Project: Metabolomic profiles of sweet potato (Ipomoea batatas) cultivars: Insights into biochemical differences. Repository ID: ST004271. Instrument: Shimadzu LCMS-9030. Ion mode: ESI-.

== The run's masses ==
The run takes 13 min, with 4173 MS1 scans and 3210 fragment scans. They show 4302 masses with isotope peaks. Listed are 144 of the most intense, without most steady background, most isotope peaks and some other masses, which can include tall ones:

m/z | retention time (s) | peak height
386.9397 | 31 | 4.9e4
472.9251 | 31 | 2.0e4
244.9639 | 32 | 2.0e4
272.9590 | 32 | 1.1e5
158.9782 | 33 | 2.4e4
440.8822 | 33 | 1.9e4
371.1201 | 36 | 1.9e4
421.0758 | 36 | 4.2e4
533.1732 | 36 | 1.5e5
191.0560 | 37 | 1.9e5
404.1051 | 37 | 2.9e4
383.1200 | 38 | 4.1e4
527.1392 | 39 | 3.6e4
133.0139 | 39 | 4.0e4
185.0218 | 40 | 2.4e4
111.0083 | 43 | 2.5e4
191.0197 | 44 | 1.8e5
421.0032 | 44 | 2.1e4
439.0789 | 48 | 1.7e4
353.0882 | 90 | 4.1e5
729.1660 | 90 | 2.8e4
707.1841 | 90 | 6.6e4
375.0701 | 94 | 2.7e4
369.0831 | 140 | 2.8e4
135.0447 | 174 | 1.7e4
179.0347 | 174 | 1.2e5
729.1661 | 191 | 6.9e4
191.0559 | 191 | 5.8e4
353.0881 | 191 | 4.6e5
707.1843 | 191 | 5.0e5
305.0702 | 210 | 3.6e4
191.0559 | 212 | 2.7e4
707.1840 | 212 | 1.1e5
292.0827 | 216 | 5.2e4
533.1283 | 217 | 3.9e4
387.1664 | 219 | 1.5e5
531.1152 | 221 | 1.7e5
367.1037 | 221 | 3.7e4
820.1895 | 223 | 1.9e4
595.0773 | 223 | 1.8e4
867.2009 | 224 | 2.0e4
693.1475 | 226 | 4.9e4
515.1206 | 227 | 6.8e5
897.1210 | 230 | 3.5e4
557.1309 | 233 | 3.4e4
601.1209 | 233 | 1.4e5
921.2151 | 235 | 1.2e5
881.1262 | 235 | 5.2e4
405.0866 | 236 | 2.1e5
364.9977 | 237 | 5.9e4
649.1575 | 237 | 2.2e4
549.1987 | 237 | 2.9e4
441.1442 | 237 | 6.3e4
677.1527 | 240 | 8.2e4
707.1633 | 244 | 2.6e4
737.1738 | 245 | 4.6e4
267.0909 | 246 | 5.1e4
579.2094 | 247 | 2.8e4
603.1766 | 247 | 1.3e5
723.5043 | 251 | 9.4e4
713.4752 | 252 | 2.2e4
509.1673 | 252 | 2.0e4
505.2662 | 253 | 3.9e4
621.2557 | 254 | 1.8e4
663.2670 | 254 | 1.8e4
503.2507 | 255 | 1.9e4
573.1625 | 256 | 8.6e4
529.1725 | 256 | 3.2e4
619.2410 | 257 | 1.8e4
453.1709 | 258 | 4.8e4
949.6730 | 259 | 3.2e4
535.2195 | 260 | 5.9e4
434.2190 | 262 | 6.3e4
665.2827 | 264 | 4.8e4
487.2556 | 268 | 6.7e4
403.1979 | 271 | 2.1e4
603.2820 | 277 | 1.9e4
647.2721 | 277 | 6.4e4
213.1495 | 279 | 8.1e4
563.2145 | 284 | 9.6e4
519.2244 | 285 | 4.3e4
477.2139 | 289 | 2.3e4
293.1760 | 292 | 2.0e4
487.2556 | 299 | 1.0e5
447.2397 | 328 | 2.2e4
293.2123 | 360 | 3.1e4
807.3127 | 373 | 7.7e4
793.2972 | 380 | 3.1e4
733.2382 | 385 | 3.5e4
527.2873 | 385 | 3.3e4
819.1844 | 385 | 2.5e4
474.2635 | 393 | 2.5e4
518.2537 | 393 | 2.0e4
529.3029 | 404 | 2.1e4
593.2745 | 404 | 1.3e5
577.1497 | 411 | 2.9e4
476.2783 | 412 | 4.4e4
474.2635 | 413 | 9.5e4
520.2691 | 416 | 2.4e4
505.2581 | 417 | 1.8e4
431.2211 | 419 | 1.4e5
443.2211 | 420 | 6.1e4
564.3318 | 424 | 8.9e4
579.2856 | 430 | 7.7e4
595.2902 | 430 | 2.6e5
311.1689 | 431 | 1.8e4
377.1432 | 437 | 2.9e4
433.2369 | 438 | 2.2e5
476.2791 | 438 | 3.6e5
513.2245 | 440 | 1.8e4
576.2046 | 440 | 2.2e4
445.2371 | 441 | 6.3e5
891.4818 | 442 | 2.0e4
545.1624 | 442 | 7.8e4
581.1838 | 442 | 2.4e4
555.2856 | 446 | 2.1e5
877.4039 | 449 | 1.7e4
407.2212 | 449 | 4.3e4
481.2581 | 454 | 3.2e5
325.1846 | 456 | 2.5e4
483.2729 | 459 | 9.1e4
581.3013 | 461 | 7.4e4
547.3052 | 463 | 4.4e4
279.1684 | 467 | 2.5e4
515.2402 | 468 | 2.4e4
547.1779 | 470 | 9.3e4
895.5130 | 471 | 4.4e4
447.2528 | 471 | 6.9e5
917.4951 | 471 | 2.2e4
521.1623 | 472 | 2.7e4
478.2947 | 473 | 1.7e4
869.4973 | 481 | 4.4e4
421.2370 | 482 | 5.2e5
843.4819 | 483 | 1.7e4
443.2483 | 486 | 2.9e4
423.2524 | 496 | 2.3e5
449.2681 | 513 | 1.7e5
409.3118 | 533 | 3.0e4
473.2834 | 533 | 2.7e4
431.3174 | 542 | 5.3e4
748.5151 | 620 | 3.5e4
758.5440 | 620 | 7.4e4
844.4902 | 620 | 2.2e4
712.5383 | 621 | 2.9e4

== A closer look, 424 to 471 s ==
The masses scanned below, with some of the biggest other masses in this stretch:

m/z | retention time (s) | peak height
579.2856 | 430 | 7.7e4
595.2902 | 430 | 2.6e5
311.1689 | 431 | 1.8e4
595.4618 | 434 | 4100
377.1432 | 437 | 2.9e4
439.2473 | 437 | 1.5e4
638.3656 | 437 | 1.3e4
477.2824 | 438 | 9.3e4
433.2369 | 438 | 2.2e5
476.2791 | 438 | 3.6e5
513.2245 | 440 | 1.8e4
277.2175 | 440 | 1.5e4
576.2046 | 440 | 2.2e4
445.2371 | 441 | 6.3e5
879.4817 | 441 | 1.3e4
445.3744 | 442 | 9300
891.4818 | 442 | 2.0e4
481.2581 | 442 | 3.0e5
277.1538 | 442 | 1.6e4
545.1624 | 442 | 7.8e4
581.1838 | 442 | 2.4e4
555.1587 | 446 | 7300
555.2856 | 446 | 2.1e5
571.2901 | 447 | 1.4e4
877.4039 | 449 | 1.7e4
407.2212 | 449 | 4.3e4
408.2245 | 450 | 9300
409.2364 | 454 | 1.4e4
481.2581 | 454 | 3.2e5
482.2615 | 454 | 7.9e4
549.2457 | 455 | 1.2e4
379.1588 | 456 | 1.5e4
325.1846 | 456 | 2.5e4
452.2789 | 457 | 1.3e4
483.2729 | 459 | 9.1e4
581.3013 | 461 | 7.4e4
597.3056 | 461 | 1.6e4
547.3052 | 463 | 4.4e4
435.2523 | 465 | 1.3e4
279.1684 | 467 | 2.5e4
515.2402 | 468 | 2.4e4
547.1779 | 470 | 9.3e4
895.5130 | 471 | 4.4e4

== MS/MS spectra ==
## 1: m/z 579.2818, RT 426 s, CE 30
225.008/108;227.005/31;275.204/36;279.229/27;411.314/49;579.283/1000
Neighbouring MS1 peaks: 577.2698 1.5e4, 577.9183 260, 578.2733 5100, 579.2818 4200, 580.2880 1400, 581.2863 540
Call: Tentatively the lipid SQMG 18:2 (C27H48O11S, [M-H]-). A better scan would help confirm this. (p = 0.67).
Peak assignments: m/z 579.283 precursor; m/z 411.314 C24H43O5-; m/z 275.204 C15H31O2S-; m/z 225.008 C6H9O7S-

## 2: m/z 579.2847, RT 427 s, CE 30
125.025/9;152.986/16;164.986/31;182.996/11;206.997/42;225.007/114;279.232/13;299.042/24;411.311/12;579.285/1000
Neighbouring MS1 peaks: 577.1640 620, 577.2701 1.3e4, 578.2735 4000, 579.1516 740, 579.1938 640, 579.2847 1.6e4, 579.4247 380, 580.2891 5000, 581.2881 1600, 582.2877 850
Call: Probably SQMG 18:2, C27H48O11S, as [M-H]-. (p = 0.73).
Peak assignments: m/z 579.285 precursor; m/z 411.311 C24H43O5-; m/z 279.232 C18H31O2-; m/z 225.007 C6H9O7S-; m/z 206.997 C6H7O6S-; m/z 182.996 C4H7O6S-; m/z 164.986 C4H5O5S-; m/z 152.986 C3H5O5S-; m/z 125.025 C6H5O3-

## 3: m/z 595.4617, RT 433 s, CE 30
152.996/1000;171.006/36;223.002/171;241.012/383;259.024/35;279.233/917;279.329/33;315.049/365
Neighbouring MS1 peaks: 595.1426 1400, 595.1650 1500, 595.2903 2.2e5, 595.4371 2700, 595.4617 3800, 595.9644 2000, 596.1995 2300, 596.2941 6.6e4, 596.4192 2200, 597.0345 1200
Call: Reads as multiply charged ion. This ion alone may not settle the call. (p = 0.90) The spectrum may be mixed.

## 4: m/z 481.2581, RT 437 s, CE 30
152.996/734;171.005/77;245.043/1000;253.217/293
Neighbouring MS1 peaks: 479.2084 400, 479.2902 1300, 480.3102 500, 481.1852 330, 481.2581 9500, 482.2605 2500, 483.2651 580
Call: Tentatively the lipid LPG 16:1 (C22H43O9P, [M-H]-). (p = 0.52).
Peak assignments: m/z 253.217 C16H29O2-; m/z 245.043 C6H14O8P-; m/z 152.996 C3H6O5P-

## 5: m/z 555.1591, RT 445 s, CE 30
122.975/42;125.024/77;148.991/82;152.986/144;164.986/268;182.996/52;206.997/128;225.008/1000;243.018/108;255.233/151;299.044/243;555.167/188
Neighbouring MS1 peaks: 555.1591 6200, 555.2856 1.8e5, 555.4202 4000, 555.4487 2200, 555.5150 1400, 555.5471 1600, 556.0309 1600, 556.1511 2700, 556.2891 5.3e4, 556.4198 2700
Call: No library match. Tentative formulas, best first: C22H35O12S2-, score 0.58. If C22H35O12S2-: fragments: 299.044 C9H15O9S-, 255.233 C16H31O2-, 243.018 C6H11O8S-, 225.008 C6H9O7S-, 206.997 C6H7O6S-, 182.996 C4H7O6S-, 164.986 C4H5O5S-, 152.986 C3H5O5S-, 148.991 C4H5O4S-, 125.024 C6H5O3-, 122.975 C2H3O4S-. The spectrum may be mixed.

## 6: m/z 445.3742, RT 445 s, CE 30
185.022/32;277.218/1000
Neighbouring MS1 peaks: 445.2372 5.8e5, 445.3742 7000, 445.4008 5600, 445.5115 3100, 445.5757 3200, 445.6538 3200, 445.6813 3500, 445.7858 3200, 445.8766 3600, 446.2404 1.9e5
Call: Reads as multiply charged ion. This ion alone may not settle the call. (p = 0.90) The spectrum may be mixed.

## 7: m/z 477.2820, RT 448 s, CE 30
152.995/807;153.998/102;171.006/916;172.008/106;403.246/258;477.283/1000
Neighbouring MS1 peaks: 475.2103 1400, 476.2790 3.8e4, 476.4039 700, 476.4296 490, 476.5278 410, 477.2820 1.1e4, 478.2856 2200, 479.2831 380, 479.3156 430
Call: Best ion formula, uncertain: C23H43NO7P-. The selected precursor is its M+1 isotope peak. (p = 0.90)

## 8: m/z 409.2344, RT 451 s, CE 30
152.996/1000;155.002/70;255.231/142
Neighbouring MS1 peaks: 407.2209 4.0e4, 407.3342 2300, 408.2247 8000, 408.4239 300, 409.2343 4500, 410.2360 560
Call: Tentatively the lipid LPA 16:0 (C19H39O7P, [M-H]-). A better scan would help confirm this. (p = 0.67).
Peak assignments: m/z 152.996 C3H6O5P-

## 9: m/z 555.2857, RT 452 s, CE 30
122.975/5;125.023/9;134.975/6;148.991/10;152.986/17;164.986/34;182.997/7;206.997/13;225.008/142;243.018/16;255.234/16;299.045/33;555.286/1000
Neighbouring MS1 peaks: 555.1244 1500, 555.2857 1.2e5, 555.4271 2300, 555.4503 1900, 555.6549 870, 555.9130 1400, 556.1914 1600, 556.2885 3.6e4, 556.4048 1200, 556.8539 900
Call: Ion C25H47O11S-, likely [M-H]- of C25H48O11S; structure open. (p = 0.99).
Peak assignments: m/z 555.286 precursor; m/z 299.045 C9H15O9S-; m/z 255.234 C16H31O2-; m/z 243.018 C6H11O8S-; m/z 225.008 C6H9O7S-; m/z 206.997 C6H7O6S-; m/z 182.997 C4H7O6S-; m/z 164.986 C4H5O5S-; m/z 152.986 C3H5O5S-; m/z 148.991 C4H5O4S-; m/z 134.975 C3H3O4S-; m/z 125.023 C6H5O3-

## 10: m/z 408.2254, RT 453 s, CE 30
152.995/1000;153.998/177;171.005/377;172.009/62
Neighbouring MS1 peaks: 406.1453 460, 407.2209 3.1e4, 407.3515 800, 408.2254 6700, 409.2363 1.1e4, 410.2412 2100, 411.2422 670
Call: Probably LPA 16:1, C19H37O7P, as [M-H]-. The selected precursor is its M+1 isotope peak. (p = 0.78)

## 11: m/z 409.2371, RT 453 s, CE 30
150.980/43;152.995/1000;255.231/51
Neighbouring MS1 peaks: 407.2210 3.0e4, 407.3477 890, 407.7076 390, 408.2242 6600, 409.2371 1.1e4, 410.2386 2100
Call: Probably LPA 16:0, C19H39O7P, as [M-H]-. (p = 0.80).
Peak assignments: m/z 255.231 C16H31O2-; m/z 152.995 C3H6O5P-; m/z 150.980 C3H4O5P-

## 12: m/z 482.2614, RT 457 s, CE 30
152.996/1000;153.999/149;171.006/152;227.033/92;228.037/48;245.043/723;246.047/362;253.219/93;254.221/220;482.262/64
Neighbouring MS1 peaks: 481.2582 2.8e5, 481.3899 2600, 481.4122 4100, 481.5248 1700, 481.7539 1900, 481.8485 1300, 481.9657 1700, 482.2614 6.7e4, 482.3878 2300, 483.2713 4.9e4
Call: Probably LPG 16:1, C22H43O9P, as [M-H]-. The selected precursor is its M+1 isotope peak. (p = 0.85)

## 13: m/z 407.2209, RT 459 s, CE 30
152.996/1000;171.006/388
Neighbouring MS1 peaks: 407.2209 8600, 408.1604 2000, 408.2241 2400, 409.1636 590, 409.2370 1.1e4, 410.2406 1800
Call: Probably LPA 16:1, C19H37O7P, as [M-H]-. (p = 0.83).
Peak assignments: m/z 171.006 C3H8O6P-; m/z 152.996 C3H6O5P-

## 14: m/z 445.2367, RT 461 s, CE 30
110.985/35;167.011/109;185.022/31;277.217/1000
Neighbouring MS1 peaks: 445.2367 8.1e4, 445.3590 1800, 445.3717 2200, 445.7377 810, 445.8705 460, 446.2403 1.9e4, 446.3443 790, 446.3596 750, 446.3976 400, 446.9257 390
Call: Ion C22H38O7P-, likely [M-H]- of C22H39O7P; structure open. (p = 0.96).
Peak assignments: m/z 277.217 C18H29O2-; m/z 167.011 C4H8O5P-
Ranked candidates for C22H39O7P [M-H]-: CCC=CCC=CCC=CCCCCCCCC(=O)OCC(O)COP(=O)(O)OC (in silico), p=0.13; CCC=CCC=CCC=CCCCCCCCC(=O)OC(CO)COP(=O)(O)OC (in silico), p=0.04; something else, p=0.83

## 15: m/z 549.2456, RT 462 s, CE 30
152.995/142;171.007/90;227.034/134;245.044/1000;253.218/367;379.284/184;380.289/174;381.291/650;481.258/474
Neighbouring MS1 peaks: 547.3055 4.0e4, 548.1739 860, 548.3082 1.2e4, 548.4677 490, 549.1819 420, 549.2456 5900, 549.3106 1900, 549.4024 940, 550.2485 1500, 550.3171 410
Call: Tentatively the lipid LPG 16:1 (C22H43O9P, [M-H+HCOONa]-). This ion alone may not settle the call. (p = 0.78).
Peak assignments: m/z 481.258 C22H42O9P- (loss of CHNaO2); m/z 379.284 C21H40NaO4-; m/z 253.218 C16H29O2-; m/z 227.034 C13H7O4-

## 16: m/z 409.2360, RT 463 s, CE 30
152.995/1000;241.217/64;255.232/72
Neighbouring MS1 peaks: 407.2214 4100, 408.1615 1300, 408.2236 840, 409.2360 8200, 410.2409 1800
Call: Lipid LPA 16:0 (C19H39O7P, [M-H]-); chains and positions are not fixed. (p = 0.93).
Peak assignments: m/z 255.232 C16H31O2-; m/z 241.217 C15H29O2-; m/z 152.995 C3H6O5P-

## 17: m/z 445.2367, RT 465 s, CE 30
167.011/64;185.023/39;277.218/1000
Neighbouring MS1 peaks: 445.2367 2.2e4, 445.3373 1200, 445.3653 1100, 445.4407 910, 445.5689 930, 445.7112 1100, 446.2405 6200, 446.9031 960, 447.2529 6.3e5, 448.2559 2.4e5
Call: Ion C22H38O7P-, likely [M-H]- of C22H39O7P; structure open. (p = 0.96). Likely class: Glycerophospholipids.
Peak assignments: m/z 277.218 C18H29O2-; m/z 167.011 C4H8O5P-
Ranked candidates for C22H39O7P [M-H]-: CCC=CCC=CCC=CCCCCCCCC(=O)OCC(O)COP(=O)(O)OC (in silico), p=0.13; CCC=CCC=CCC=CCCCCCCCC(=O)OC(CO)COP(=O)(O)OC (in silico), p=0.04; something else, p=0.83

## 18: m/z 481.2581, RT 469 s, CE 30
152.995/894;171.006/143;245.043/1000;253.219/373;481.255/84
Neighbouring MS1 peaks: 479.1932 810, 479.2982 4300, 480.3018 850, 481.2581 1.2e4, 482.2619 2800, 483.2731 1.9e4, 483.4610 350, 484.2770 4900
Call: Elutes with scan 15, and together they fit one molecule, C22H43O9P, as [M-H+HCOONa]- there and [M-H]- here. That would make the ion C22H42O9P-.
Peak assignments: m/z 481.255 precursor; m/z 245.043 C6H14O8P-; m/z 171.006 C3H8O6P-; m/z 152.995 C3H6O5P-

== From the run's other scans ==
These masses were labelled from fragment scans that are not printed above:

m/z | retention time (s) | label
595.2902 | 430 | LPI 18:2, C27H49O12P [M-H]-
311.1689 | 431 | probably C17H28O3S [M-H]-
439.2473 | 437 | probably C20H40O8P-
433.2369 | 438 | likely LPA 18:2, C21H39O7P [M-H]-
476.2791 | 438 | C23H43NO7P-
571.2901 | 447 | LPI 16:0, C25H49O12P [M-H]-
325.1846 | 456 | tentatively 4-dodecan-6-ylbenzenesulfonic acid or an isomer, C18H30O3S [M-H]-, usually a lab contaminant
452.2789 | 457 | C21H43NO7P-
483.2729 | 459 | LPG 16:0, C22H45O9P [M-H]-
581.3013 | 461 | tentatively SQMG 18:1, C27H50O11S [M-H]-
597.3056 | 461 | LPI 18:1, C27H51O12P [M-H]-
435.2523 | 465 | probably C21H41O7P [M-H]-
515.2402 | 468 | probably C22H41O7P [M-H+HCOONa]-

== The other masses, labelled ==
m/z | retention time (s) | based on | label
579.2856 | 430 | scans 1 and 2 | likely SQMG 18:2, C27H48O11S [M-H]-
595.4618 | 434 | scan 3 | probably a multiply charged ion
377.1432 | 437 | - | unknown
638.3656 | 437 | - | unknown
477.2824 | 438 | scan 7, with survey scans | probably an isotope peak of 476.2791
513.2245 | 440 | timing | probably [M-H+HCOONa]- of the molecule that gives 445.2371 (C22H39O7P)
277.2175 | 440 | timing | probably an in-source fragment of the molecule that gives 445.2371 (C22H39O7P)
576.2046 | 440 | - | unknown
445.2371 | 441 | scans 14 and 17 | probably C22H39O7P [M-H]-
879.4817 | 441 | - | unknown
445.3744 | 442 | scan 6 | probably a multiply charged ion
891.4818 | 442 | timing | probably [2M-H]- of the molecule that gives 445.2371 (C22H39O7P)
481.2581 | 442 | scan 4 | tentatively LPG 16:1, C22H43O9P [M-H]-
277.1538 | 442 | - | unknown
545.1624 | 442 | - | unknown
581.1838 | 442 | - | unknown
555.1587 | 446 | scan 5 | unknown
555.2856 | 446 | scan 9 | probably C25H48O11S [M-H]-
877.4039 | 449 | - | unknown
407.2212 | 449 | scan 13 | likely LPA 16:1, C19H37O7P [M-H]-
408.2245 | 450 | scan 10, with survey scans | probably an isotope peak of 407.2212
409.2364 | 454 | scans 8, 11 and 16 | likely LPA 16:0, C19H39O7P [M-H]-
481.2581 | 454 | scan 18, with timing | probably [M-H]- of the molecule that gives 549.2457 (tentatively LPG 16:1)
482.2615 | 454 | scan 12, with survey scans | probably an isotope peak of 481.2581
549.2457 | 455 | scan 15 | tentatively LPG 16:1, C22H43O9P [M-H+HCOONa]-
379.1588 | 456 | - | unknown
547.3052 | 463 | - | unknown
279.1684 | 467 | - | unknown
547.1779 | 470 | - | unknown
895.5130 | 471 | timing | probably [2M-H]- of the molecule that gives 515.2402 (C22H41O7P)

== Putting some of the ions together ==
- At 441 s, 4 masses probably come from one molecule, C22H39O7P: 445.2371 [M-H]-, 513.2245 [M-H+HCOONa]-, 891.4818 [2M-H]- and 277.2175 fragment.
- At 455 s, 2 masses probably come from one molecule, tentatively LPG 16:1 (C22H43O9P): 549.2457 [M-H+HCOONa]- and 481.2581 [M-H]-.
- At 468 s, 2 masses probably come from one molecule, C22H41O7P: 515.2402 [M-H+HCOONa]- and 895.5130 [2M-H]-.